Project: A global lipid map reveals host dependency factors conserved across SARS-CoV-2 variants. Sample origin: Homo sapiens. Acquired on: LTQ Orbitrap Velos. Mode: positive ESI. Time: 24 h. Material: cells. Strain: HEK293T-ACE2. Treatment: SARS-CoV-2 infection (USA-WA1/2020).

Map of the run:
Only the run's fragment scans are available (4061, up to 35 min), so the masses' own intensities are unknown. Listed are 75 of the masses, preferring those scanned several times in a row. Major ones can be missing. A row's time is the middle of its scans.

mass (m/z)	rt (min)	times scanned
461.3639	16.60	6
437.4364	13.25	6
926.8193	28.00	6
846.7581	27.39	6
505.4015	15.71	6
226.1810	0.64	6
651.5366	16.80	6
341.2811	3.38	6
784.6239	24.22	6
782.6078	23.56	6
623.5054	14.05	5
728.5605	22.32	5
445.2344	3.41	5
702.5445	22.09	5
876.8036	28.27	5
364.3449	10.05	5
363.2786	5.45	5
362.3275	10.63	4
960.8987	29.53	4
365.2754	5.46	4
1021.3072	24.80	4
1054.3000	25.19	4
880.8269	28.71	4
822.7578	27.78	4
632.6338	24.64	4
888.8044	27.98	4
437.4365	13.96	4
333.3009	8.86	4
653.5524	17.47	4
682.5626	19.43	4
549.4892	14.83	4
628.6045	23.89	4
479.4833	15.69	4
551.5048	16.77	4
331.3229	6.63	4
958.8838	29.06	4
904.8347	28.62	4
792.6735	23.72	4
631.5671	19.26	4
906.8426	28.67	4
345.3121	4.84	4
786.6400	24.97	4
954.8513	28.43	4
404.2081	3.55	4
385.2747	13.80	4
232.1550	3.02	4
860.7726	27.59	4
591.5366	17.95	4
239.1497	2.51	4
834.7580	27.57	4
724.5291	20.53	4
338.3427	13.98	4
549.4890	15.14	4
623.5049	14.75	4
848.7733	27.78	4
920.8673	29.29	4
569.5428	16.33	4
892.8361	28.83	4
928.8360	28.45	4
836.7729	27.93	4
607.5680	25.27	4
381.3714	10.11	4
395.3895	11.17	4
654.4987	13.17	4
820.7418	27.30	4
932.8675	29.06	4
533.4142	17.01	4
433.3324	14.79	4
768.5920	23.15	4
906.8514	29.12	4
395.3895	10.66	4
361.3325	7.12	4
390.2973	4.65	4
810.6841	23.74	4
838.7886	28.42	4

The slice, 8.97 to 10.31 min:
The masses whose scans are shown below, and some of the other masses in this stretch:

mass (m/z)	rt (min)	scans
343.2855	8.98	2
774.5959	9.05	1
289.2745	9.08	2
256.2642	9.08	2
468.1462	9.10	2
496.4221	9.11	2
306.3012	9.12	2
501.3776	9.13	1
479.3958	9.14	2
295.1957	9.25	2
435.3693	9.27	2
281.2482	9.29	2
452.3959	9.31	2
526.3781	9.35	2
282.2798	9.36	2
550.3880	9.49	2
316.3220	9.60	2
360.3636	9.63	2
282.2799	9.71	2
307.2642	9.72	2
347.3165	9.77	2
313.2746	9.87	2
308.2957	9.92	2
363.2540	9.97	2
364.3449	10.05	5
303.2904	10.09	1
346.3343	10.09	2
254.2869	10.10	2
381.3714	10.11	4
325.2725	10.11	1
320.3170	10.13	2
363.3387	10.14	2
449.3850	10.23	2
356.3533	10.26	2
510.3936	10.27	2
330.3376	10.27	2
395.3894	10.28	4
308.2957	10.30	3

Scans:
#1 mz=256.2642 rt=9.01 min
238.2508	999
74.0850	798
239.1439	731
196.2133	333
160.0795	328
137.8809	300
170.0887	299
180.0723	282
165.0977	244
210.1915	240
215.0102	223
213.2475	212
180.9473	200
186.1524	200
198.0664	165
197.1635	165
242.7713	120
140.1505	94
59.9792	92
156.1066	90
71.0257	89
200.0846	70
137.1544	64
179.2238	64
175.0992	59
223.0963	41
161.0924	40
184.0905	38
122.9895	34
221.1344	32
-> Ion formula probably C16H34NO+. Much of the strong signal is not assigned to this ion.

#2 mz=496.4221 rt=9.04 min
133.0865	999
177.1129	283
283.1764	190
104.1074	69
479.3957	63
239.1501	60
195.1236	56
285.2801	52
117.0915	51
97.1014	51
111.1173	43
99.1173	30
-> Tentatively 3,6,9,12,15,18-Hexaoxadotriacontan-1-ol, CCCCCCCCCCCCCCOCCOCCOCCOCCOCCOCCO or a related isomer (C26H54O7, [M+NH4]+). Likely class: Organooxygen compounds.
Annotated peaks:
  97.1014 = C7H13+
  111.1173 = C8H15+
  117.0915 = C6H13O2+
  195.1236 = C8H19O5+
  239.1501 = C10H23O6+
  283.1764 = C12H27O7+
  479.3957 = C26H55O7+ loss of NH3
Chance of each structure for C26H54O7 [M+NH4]+:
  3,6,9,12,15,18-Hexaoxadotriacontan-1-ol, CCCCCCCCCCCCCCOCCOCCOCCOCCOCCOCCO 41%
  CCCCCCCCCCCCC(C)OCCOCCOCCOCCOCCOCCO (in silico) 7%
  other 52%

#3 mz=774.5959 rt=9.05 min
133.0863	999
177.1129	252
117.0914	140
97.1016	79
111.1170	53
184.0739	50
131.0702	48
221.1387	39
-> Ion C39H84NO13+, likely [M+NH4]+ of C39H80O13; structure open.
Annotated peaks:
  97.1016 = C7H13+
  111.1170 = C8H15+
  117.0914 = C6H13O2+
  131.0702 = C6H11O3+
  133.0863 = C6H13O3+
  177.1129 = C8H17O4+
Chance of each structure for C39H80O13 [M+NH4]+:
  CCCCCCCCCCCCCCCOCCOCCOCCOCCOCCOCCOCCOCCOCCOCCOCCOCCO 48%
  other 52%

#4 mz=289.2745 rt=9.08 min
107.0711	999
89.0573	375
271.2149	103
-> The ion is C17H37O3+.
Annotated peaks:
  107.0711 = C4H11O3+
Chance of each structure for C17H36O3 [M+H]+:
  2-[2-(11-methyldodecoxy)ethoxy]ethanol, CC(C)CCCCCCCCCCOCCOCCO 17%
  2-(2-tridecoxyethoxy)ethanol, CCCCCCCCCCCCCOCCOCCO 10%
  2-(2-tridecan-5-yloxyethoxy)ethanol, CCCCCCCCC(CCCC)OCCOCCO 5%
  2-(2-tridecan-6-yloxyethoxy)ethanol, CCCCCCCC(CCCCC)OCCOCCO 4%
  2-(2-tridecan-3-yloxyethoxy)ethanol, CCCCCCCCCCC(CC)OCCOCCO 3%
  other 61%

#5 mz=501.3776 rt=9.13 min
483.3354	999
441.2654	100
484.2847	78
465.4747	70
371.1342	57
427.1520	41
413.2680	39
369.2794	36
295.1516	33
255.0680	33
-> Elutes with scan 2, and together they fit one molecule, C26H54O7, as [M+NH4]+ there and [M+Na]+ here. The ion is then C26H54NaO7+.

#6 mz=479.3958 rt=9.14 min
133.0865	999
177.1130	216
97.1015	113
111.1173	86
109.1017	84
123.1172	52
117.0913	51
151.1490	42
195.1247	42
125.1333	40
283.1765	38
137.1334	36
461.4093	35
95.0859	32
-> Elutes with scan 2, and the two masses fit one molecule, C26H54O7, as [M+NH4]+ there and [M+H]+ here. That would make the ion C26H55O7+.
Annotated peaks:
  97.1015 = C7H13+
  109.1017 = C8H13+
  111.1173 = C8H15+
  117.0913 = C6H13O2+
  123.1172 = C9H15+
  125.1333 = C9H17+
  151.1490 = C11H19+
Chance of each structure for C26H54O7 [M+H]+:
  3,6,9,12,15,18-Hexaoxadotriacontan-1-ol, CCCCCCCCCCCCCCOCCOCCOCCOCCOCCOCCO 51%
  CCCCCCCCCCCCCCC(O)COCCOCCOCCOCCOCCO 4%
  other 45%

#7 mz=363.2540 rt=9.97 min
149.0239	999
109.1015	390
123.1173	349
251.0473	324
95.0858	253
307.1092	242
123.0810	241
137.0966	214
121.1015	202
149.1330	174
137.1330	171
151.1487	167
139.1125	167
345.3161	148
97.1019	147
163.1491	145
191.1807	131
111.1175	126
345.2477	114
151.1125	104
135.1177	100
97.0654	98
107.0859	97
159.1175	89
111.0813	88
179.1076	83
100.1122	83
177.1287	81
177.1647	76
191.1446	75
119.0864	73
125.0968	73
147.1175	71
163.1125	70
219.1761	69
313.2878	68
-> Ion C22H35O4+, likely [M+H]+ of C22H34O4; structure open. Likely class: Benzene and substituted derivatives.
Annotated peaks:
  95.0858 = C7H11+
  97.0654 = C6H9O+
  97.1019 = C7H13+
  107.0859 = C8H11+
  109.1015 = C8H13+
  111.0813 = C7H11O+
  111.1175 = C8H15+
  119.0864 = C9H11+
  121.1015 = C9H13+
  123.0810 = C8H11O+
  123.1173 = C9H15+
  125.0968 = C8H13O+
  135.1177 = C10H15+
  137.0966 = C9H13O+
  137.1330 = C10H17+
  139.1125 = C9H15O+
  147.1175 = C11H15+
  149.0239 = C8H5O3+
  149.1330 = C11H17+
  151.1125 = C10H15O+
  151.1487 = C11H19+
  159.1175 = C12H15+
  163.1125 = C11H15O+
  163.1491 = C12H19+
  177.1287 = C12H17O+
  177.1647 = C13H21+
  179.1076 = C11H15O2+
  191.1446 = C13H19O+
  191.1807 = C14H23+
  219.1761 = C15H23O+

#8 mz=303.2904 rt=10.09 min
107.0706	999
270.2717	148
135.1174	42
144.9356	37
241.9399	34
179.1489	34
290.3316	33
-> Ion formula probably C18H39O3+.
Annotated peaks:
  107.0706 = C4H11O3+
  135.1174 = C10H15+
Chance of each structure for C18H38O3 [M+H]+:
  2-(2-tetradecan-7-yloxyethoxy)ethanol, CCCCCCCC(CCCCCC)OCCOCCO 9%
  5-butoxyperoxy-5-butyldecane, CCCCCC(CCCC)(CCCC)OOOCCCC 3%
  other 88%

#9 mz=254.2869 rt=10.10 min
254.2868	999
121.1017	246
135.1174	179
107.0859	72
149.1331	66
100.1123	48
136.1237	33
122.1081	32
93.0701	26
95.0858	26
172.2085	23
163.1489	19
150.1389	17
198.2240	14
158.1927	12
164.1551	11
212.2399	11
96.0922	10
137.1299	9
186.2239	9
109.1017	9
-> Formula: undetermined. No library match.

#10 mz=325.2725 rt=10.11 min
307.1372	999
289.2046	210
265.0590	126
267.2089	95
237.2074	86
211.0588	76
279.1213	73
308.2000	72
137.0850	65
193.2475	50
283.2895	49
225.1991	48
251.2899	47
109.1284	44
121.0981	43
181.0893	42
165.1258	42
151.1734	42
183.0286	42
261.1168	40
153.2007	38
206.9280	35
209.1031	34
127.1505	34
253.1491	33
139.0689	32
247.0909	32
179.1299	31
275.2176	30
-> The ion is C18H38NaO3+. This ion alone may not settle the call. Much of the strong signal is not assigned to this ion.

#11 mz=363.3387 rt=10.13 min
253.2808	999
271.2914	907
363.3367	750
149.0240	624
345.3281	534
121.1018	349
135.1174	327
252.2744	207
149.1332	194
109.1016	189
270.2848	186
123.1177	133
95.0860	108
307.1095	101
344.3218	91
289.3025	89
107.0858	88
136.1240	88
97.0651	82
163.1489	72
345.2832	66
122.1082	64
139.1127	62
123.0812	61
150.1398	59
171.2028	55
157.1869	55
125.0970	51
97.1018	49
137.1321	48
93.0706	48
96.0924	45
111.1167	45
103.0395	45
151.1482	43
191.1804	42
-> Precursor loses H2O to 345.3281. Small ions: 163.1489 C12H19+, 149.1332 C11H17+, 139.1127 C9H15O+, 135.1174 C10H15+, 125.0970 C8H13O+, 123.1177 C9H15+, 123.0812 C8H11O+, 121.1018 C9H13+, 109.1016 C8H13+, 107.0858 C8H11+, 97.0651 C6H9O+, 95.0860 C7H11+. Formula: undetermined. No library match.

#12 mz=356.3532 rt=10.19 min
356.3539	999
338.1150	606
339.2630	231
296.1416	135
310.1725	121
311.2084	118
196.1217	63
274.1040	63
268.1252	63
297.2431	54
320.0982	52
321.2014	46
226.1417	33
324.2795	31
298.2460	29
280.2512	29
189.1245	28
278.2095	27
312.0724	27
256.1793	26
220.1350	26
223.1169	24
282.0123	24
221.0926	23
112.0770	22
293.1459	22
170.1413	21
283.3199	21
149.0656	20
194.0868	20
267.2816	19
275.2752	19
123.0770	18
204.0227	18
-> Ion formula probably C22H46NO2+. Much of the strong signal is not assigned to this ion.

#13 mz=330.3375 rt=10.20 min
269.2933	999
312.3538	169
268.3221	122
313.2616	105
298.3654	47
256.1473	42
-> The ion is C20H44NO2+. This scan alone may not settle the call. Much of the strong signal is not assigned to this ion.

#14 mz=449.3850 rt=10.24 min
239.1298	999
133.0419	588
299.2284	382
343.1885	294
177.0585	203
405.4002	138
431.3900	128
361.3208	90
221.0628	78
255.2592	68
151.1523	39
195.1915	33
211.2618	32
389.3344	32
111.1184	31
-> The ion is C25H53O6+. This scan alone may not settle the call. Much of the strong signal is not assigned to this ion.

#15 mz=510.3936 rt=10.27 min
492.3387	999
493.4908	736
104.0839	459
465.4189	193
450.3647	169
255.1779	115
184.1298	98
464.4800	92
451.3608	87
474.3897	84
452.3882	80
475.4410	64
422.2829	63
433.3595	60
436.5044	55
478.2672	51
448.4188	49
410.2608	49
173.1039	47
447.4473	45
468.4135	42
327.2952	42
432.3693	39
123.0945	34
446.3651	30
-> Ion formula probably C26H57NO6P+. Much of the strong signal is not assigned to this ion.

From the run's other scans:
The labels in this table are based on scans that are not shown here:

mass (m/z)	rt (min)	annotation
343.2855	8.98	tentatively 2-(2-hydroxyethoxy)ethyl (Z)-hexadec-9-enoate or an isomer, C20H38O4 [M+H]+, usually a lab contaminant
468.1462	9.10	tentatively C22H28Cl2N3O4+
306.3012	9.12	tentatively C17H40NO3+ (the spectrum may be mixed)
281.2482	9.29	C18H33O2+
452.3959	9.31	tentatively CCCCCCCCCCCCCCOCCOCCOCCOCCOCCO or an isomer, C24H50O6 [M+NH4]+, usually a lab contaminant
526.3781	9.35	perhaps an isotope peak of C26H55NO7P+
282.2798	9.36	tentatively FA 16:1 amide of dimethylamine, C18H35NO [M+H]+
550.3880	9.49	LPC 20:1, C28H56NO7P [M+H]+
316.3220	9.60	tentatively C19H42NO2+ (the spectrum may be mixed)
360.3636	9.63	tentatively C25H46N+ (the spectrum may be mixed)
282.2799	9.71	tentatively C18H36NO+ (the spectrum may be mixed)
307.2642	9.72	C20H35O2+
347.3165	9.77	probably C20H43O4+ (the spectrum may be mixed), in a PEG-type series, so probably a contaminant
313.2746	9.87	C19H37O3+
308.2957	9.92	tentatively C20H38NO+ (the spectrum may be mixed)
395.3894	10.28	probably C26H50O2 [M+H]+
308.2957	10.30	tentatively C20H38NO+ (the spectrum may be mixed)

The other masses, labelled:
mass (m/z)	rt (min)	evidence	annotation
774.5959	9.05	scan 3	probably C39H80O13 [M+NH4]+
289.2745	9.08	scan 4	C17H37O3+, in a PEG-type series, so probably a contaminant
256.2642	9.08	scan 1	tentatively C16H34NO+ (the spectrum may be mixed)
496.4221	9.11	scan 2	tentatively 3,6,9,12,15,18-Hexaoxadotriacontan-1-ol or an isomer, C26H54O7 [M+NH4]+, usually a lab contaminant
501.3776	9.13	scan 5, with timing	probably [M+Na]+ of the molecule that gives 496.4221 (tentatively 3,6,9,12,15,18-Hexaoxadotriacontan-1-ol or an isomer), usually a lab contaminant
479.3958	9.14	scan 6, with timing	probably [M+H]+ of the molecule that gives 496.4221 (tentatively 3,6,9,12,15,18-Hexaoxadotriacontan-1-ol or an isomer), usually a lab contaminant
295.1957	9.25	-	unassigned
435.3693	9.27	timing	probably [M+H]+ of the molecule that gives 452.3959 (tentatively CCCCCCCCCCCCCCOCCOCCOCCOCCOCCO or an isomer), usually a lab contaminant
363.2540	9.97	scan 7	probably C22H34O4 [M+H]+
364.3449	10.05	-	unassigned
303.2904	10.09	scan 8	tentatively C18H39O3+, in a PEG-type series, so probably a contaminant
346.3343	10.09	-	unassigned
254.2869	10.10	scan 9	unassigned
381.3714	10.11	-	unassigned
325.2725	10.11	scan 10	probably C18H38NaO3+ (the spectrum may be mixed)
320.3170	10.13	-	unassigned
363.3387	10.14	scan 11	unassigned
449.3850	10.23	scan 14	probably C25H53O6+ (the spectrum may be mixed)
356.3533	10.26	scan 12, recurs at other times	tentatively C22H46NO2+ (the spectrum may be mixed) (perhaps background, or a peak's tail)
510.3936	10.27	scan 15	tentatively C26H57NO6P+ (the spectrum may be mixed)
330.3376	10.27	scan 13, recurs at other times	probably C20H44NO2+ (the spectrum may be mixed) (perhaps background, or a peak's tail)

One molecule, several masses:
- At 9.11 min, 3 masses probably come from one molecule, tentatively 3,6,9,12,15,18-Hexaoxadotriacontan-1-ol or an isomer (C26H54O7), usually a lab contaminant: 496.4221 [M+NH4]+, 479.3958 [M+H]+ and 501.3776 [M+Na]+.
- At 9.31 min, 2 masses probably come from one molecule, tentatively CCCCCCCCCCCCCCOCCOCCOCCOCCOCCO or an isomer (C24H50O6), usually a lab contaminant: 452.3959 [M+NH4]+ and 435.3693 [M+H]+.